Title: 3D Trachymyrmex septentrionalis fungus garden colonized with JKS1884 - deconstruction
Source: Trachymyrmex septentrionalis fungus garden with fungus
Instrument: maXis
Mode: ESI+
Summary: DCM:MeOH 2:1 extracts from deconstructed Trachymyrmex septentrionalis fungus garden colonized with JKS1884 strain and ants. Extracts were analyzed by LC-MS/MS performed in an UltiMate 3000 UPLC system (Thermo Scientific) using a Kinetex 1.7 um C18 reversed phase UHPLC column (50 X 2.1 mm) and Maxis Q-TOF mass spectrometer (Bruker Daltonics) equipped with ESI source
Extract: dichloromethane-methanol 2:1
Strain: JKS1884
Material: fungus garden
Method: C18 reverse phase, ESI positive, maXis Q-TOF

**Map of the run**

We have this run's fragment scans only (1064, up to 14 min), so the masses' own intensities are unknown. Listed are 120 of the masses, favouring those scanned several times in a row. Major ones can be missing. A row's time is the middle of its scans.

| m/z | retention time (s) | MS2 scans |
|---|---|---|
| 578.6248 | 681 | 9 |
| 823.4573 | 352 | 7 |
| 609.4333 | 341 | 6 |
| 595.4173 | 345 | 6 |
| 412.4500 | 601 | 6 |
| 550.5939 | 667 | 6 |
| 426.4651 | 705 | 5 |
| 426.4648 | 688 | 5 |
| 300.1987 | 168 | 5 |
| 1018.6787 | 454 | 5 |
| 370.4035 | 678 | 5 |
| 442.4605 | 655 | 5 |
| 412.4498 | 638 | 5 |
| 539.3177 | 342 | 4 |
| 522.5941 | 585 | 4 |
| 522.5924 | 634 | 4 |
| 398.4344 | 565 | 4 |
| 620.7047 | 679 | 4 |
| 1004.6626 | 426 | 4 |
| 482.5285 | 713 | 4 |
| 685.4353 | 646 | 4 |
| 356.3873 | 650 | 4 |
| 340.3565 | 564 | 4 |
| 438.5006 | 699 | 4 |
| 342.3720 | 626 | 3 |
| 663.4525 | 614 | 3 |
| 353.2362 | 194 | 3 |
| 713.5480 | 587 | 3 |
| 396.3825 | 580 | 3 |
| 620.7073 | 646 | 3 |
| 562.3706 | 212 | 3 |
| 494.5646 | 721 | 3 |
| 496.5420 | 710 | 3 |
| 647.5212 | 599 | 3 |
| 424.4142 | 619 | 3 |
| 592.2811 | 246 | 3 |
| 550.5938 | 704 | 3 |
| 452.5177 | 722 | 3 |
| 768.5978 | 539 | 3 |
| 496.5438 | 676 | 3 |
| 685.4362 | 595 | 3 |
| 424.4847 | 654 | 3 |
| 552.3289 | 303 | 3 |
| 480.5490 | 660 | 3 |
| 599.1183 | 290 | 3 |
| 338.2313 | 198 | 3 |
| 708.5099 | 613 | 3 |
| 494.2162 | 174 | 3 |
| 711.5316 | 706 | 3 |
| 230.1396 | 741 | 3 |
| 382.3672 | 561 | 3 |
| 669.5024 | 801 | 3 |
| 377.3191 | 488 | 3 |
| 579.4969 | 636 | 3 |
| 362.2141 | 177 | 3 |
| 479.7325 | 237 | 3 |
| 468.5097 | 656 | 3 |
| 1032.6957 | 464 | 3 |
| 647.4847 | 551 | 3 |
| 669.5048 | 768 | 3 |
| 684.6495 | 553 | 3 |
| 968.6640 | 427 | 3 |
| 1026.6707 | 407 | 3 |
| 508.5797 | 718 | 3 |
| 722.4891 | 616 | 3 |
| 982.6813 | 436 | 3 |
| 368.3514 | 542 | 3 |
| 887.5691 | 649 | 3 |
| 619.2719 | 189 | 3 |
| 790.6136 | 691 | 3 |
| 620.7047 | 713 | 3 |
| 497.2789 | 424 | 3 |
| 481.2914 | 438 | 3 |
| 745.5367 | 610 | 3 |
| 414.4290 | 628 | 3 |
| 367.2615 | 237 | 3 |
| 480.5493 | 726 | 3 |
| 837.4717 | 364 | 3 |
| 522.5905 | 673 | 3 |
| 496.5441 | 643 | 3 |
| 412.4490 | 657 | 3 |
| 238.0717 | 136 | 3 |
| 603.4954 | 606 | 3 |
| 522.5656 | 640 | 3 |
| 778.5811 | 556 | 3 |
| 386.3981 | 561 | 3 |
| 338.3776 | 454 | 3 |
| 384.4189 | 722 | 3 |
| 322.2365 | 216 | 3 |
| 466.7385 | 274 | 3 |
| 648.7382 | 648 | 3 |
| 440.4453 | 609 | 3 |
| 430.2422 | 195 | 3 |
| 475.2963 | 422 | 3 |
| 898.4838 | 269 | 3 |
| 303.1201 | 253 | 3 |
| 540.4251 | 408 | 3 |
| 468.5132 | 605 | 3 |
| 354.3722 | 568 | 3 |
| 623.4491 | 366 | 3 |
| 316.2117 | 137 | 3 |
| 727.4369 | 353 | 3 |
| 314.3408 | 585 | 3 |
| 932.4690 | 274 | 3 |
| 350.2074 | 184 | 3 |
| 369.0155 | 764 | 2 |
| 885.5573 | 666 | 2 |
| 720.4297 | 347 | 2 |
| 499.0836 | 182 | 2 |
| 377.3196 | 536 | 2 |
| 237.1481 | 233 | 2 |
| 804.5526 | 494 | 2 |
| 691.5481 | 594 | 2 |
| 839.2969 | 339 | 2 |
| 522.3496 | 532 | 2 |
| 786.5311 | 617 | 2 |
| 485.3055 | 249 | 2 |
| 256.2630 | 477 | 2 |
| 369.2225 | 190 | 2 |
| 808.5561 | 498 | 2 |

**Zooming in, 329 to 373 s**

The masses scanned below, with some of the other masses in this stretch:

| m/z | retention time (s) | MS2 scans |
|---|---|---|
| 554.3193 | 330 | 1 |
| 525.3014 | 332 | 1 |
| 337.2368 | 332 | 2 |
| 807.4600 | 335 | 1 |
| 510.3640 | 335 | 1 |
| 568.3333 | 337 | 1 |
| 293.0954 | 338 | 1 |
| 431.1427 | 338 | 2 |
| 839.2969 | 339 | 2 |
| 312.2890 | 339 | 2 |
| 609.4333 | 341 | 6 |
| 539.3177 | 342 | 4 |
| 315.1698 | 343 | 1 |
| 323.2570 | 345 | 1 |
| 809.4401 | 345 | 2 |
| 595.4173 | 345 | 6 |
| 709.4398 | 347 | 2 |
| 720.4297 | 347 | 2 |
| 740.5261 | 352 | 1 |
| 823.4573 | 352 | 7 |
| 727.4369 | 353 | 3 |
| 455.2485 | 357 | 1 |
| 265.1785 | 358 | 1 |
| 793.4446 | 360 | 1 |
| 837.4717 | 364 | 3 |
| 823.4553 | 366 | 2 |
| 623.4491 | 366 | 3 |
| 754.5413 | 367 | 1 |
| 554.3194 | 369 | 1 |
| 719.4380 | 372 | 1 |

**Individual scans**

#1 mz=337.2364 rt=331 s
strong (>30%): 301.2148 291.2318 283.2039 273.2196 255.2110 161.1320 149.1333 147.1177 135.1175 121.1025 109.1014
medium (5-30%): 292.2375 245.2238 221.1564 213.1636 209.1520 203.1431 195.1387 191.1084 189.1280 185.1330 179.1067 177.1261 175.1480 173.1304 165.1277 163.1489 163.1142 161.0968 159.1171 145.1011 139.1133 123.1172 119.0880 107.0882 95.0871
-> C20H33O4+; most likely C20H32O4 as [M+H]+. No structure assigned. (p = 0.94).
Candidates for C20H32O4 [M+H]+, with the chance of each: Dihydroagathic acid, C=C1CCC2C(C)(C(=O)O)CCCC2(C)C1CCC(C)CC(=O)O: 23%; not listed: 77%

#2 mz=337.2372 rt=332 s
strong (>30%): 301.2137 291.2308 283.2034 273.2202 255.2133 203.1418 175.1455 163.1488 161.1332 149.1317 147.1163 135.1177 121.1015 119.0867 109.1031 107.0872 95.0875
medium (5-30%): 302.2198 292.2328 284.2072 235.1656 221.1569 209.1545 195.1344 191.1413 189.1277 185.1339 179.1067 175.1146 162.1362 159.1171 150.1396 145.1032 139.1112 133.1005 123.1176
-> Small ions: 163.1488 C12H19+, 161.1332 C12H17+, 147.1163 C11H15+, 135.1177 C10H15+, 121.1015 C9H13+.

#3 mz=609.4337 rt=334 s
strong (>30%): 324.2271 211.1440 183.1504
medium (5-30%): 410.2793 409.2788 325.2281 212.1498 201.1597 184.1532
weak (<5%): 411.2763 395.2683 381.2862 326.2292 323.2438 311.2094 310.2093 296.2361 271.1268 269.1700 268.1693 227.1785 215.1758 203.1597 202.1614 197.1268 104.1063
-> C31H57N6O6+; most likely C31H56N6O6 as [M+H]+. No structure assigned. (p = 0.82).
Candidates for C31H56N6O6 [M+H]+, with the chance of each: CCC(C)C(NC(=O)C1CCCN1)C(=O)NC(CC(C)C)C(=O)NC(C)(C)C(=O)N1CCCC1C(=O)NC(CO)C(C)C: 13%; not listed: 87%

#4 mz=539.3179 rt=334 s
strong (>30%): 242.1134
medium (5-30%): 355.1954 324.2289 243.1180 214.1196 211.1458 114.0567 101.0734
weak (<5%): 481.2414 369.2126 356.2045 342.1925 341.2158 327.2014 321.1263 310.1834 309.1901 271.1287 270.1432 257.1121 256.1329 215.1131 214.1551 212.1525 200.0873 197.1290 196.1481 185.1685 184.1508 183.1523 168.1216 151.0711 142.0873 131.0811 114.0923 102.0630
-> Best ion formula, uncertain: C25H43N6O7+. (p = 0.51)

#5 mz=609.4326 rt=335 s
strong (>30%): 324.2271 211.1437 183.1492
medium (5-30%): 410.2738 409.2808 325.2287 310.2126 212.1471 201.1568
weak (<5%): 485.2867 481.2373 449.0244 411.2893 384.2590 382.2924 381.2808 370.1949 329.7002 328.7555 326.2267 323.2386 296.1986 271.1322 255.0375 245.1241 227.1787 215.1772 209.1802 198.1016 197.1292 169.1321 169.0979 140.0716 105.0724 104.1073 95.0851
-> C31H57N6O6+; most likely C31H56N6O6 as [M+H]+. No structure assigned. (p = 0.81).
Candidates for C31H56N6O6 [M+H]+, with the chance of each: CCC(C)C(NC(=O)C1CCCN1)C(=O)NC(CC(C)C)C(=O)NC(C)(C)C(=O)N1CCCC1C(=O)NC(CO)C(C)C: 12%; not listed: 88%

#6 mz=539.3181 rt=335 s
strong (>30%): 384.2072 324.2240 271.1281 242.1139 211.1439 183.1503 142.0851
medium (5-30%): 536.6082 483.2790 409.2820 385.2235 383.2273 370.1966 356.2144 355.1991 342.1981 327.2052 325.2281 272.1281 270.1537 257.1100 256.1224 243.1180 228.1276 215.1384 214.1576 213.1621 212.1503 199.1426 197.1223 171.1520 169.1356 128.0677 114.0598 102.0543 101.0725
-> Small ions: 102.0543 C4H8NO2+.

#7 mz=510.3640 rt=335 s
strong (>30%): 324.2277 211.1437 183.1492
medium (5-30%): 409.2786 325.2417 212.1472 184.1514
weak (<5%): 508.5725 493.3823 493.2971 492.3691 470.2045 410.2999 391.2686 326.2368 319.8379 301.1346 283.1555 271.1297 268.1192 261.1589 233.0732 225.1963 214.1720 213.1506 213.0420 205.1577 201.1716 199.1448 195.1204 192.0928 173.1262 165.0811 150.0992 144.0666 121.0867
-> Best ion formula, uncertain: C26H48N5O5+. (p = 0.76)

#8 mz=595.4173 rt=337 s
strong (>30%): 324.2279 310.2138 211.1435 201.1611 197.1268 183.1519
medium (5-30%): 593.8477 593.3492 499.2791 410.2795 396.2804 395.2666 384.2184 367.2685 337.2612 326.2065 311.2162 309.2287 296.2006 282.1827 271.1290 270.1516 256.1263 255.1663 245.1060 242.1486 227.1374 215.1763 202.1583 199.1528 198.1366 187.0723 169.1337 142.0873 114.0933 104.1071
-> Small ions: 142.0873 C7H12NO2+, 104.1071 C5H14NO+.

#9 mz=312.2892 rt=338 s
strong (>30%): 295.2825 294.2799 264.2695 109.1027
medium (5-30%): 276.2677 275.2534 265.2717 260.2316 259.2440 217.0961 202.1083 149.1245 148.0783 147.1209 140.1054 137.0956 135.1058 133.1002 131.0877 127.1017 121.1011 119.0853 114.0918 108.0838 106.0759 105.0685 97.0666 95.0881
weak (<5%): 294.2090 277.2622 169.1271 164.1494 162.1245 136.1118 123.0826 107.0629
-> The ion is C19H38NO2+. (p = 1.00)

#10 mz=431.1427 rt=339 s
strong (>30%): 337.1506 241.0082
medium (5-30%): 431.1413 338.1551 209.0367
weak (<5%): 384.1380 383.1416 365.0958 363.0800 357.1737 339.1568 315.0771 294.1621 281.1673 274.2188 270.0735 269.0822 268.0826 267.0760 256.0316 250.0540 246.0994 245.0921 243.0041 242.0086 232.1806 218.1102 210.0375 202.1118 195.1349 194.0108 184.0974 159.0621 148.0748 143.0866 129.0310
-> Best ion formula, uncertain: C20H28N2NaO3S2+.

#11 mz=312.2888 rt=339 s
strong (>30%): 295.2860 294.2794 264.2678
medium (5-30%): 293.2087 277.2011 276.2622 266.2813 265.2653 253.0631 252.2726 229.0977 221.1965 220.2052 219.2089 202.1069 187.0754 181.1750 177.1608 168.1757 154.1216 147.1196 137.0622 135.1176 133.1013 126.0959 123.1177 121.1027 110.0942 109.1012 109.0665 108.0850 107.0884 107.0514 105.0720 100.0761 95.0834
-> Losses from the precursor: H2O to 294.2794. C19H38NO2+; most likely C19H37NO2 as [M+H]+. No structure assigned. (p = 0.72)

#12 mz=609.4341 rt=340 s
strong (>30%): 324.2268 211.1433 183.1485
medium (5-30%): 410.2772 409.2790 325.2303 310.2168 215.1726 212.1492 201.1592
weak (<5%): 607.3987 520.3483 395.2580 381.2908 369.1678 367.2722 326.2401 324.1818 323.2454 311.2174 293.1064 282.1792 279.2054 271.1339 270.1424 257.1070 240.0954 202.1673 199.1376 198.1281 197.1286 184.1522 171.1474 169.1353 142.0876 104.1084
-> C31H57N6O6+; most likely C31H56N6O6 as [M+H]+. No structure assigned. (p = 0.82).
Candidates for C31H56N6O6 [M+H]+, with the chance of each: CCC(C)C(NC(=O)C1CCCN1)C(=O)NC(CC(C)C)C(=O)NC(C)(C)C(=O)N1CCCC1C(=O)NC(CO)C(C)C: 13%; not listed: 87%

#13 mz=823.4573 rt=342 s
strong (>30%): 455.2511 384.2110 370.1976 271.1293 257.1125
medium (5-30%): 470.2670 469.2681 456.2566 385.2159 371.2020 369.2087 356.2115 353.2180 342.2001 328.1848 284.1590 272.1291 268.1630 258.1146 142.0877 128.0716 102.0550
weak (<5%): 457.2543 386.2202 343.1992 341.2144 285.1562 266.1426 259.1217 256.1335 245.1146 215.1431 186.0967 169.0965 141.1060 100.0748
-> Small ions: 128.0716 C6H10NO2+, 102.0550 C4H8NO2+.

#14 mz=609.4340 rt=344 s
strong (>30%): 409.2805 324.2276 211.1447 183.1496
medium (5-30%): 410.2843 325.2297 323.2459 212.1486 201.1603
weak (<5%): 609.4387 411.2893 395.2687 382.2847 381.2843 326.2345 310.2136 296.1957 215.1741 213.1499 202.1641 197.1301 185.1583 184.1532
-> C31H57N6O6+; most likely C31H56N6O6 as [M+H]+. No structure assigned. (p = 0.82).
Candidates for C31H56N6O6 [M+H]+, with the chance of each: CCC(C)C(NC(=O)C1CCCN1)C(=O)NC(CC(C)C)C(=O)NC(C)(C)C(=O)N1CCCC1C(=O)NC(CO)C(C)C: 13%; not listed: 87%

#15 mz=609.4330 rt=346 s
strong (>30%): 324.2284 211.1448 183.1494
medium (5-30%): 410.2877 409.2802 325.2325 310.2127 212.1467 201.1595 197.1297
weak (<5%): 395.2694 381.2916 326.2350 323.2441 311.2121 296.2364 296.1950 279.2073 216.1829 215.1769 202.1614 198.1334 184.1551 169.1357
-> C31H57N6O6+; most likely C31H56N6O6 as [M+H]+. No structure assigned. (p = 0.82).
Candidates for C31H56N6O6 [M+H]+, with the chance of each: CCC(C)C(NC(=O)C1CCCN1)C(=O)NC(CC(C)C)C(=O)NC(C)(C)C(=O)N1CCCC1C(=O)NC(CO)C(C)C: 13%; not listed: 87%

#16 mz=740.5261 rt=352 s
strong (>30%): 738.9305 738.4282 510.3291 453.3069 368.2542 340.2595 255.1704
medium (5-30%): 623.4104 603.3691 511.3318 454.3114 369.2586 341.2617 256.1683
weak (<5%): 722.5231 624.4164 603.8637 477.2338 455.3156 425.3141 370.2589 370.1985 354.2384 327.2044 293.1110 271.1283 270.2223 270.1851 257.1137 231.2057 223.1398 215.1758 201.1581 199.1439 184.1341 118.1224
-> C37H70N7O8+; most likely C37H69N7O8 as [M+H]+. No structure assigned. (p = 0.91) Class: Polypeptides.

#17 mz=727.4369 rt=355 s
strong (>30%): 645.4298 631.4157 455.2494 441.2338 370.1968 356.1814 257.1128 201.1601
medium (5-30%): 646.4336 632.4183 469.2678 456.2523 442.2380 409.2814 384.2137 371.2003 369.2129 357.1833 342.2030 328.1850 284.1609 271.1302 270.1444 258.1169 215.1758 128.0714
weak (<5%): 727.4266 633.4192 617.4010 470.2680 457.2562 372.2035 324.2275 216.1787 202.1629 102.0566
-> Small ions: 128.0714 C6H10NO2+. Candidate ion formulas, none certain: C37H63N2O12+, score 0.11.

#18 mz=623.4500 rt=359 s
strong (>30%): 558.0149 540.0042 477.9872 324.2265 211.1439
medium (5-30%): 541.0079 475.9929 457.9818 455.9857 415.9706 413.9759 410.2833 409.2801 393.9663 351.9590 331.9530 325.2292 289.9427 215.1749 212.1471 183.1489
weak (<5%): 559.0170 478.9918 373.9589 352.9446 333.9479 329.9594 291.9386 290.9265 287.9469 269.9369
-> Best ion formula, uncertain: C32H59N6O6+.

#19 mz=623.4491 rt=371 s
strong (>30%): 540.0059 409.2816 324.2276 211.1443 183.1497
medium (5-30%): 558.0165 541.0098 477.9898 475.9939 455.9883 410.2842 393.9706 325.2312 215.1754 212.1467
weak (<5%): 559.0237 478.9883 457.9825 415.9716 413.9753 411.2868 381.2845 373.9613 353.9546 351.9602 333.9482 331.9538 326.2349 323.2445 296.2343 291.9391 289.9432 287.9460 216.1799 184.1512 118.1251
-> Tentatively CCC(C)C(NC(=O)C1CCCN1)C(=O)NC(CC(C)C)C(=O)NC(C)(C)C(=O)N1CCCC1C(=O)NC(CO)CC(C)C or a related isomer (C32H58N6O6, [M+H]+). (p = 0.50).
Candidates for C32H58N6O6 [M+H]+, with the chance of each: CCC(C)C(NC(=O)C1CCCN1)C(=O)NC(CC(C)C)C(=O)NC(C)(C)C(=O)N1CCCC1C(=O)NC(CO)CC(C)C: 20%; not listed: 80%

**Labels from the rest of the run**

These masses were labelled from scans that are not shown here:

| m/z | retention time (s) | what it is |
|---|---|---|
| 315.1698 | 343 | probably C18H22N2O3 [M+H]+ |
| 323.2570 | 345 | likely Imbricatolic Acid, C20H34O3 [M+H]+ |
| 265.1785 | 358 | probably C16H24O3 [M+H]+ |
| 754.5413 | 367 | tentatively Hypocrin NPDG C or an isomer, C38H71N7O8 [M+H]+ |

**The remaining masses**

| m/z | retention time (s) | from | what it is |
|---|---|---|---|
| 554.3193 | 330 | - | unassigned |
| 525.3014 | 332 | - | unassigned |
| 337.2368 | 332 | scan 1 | probably C20H32O4 [M+H]+ |
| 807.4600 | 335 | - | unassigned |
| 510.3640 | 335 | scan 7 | tentatively C26H48N5O5+ |
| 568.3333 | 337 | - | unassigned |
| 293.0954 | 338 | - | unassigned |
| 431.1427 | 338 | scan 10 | tentatively C20H28N2NaO3S2+ |
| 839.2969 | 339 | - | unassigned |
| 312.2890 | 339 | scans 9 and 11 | probably C19H37NO2 [M+H]+ |
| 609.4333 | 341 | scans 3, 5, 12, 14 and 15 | probably C31H56N6O6 [M+H]+ |
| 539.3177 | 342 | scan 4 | tentatively C25H43N6O7+ |
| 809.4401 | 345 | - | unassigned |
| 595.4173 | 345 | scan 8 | unassigned |
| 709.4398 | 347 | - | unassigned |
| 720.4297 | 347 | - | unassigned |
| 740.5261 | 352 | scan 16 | probably C37H69N7O8 [M+H]+ |
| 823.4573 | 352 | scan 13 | unassigned |
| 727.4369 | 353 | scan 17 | unassigned |
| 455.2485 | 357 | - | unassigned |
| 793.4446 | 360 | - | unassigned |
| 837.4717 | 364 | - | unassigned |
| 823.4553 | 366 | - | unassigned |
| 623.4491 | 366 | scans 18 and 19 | tentatively CCC(C)C(NC(=O)C1CCCN1)C(=O)NC(CC(C)C)C(=O)NC(C)(C)C(=O)N1CCCC1C(=O)NC(CO)CC(C)C or an isomer, C32H58N6O6 [M+H]+ |
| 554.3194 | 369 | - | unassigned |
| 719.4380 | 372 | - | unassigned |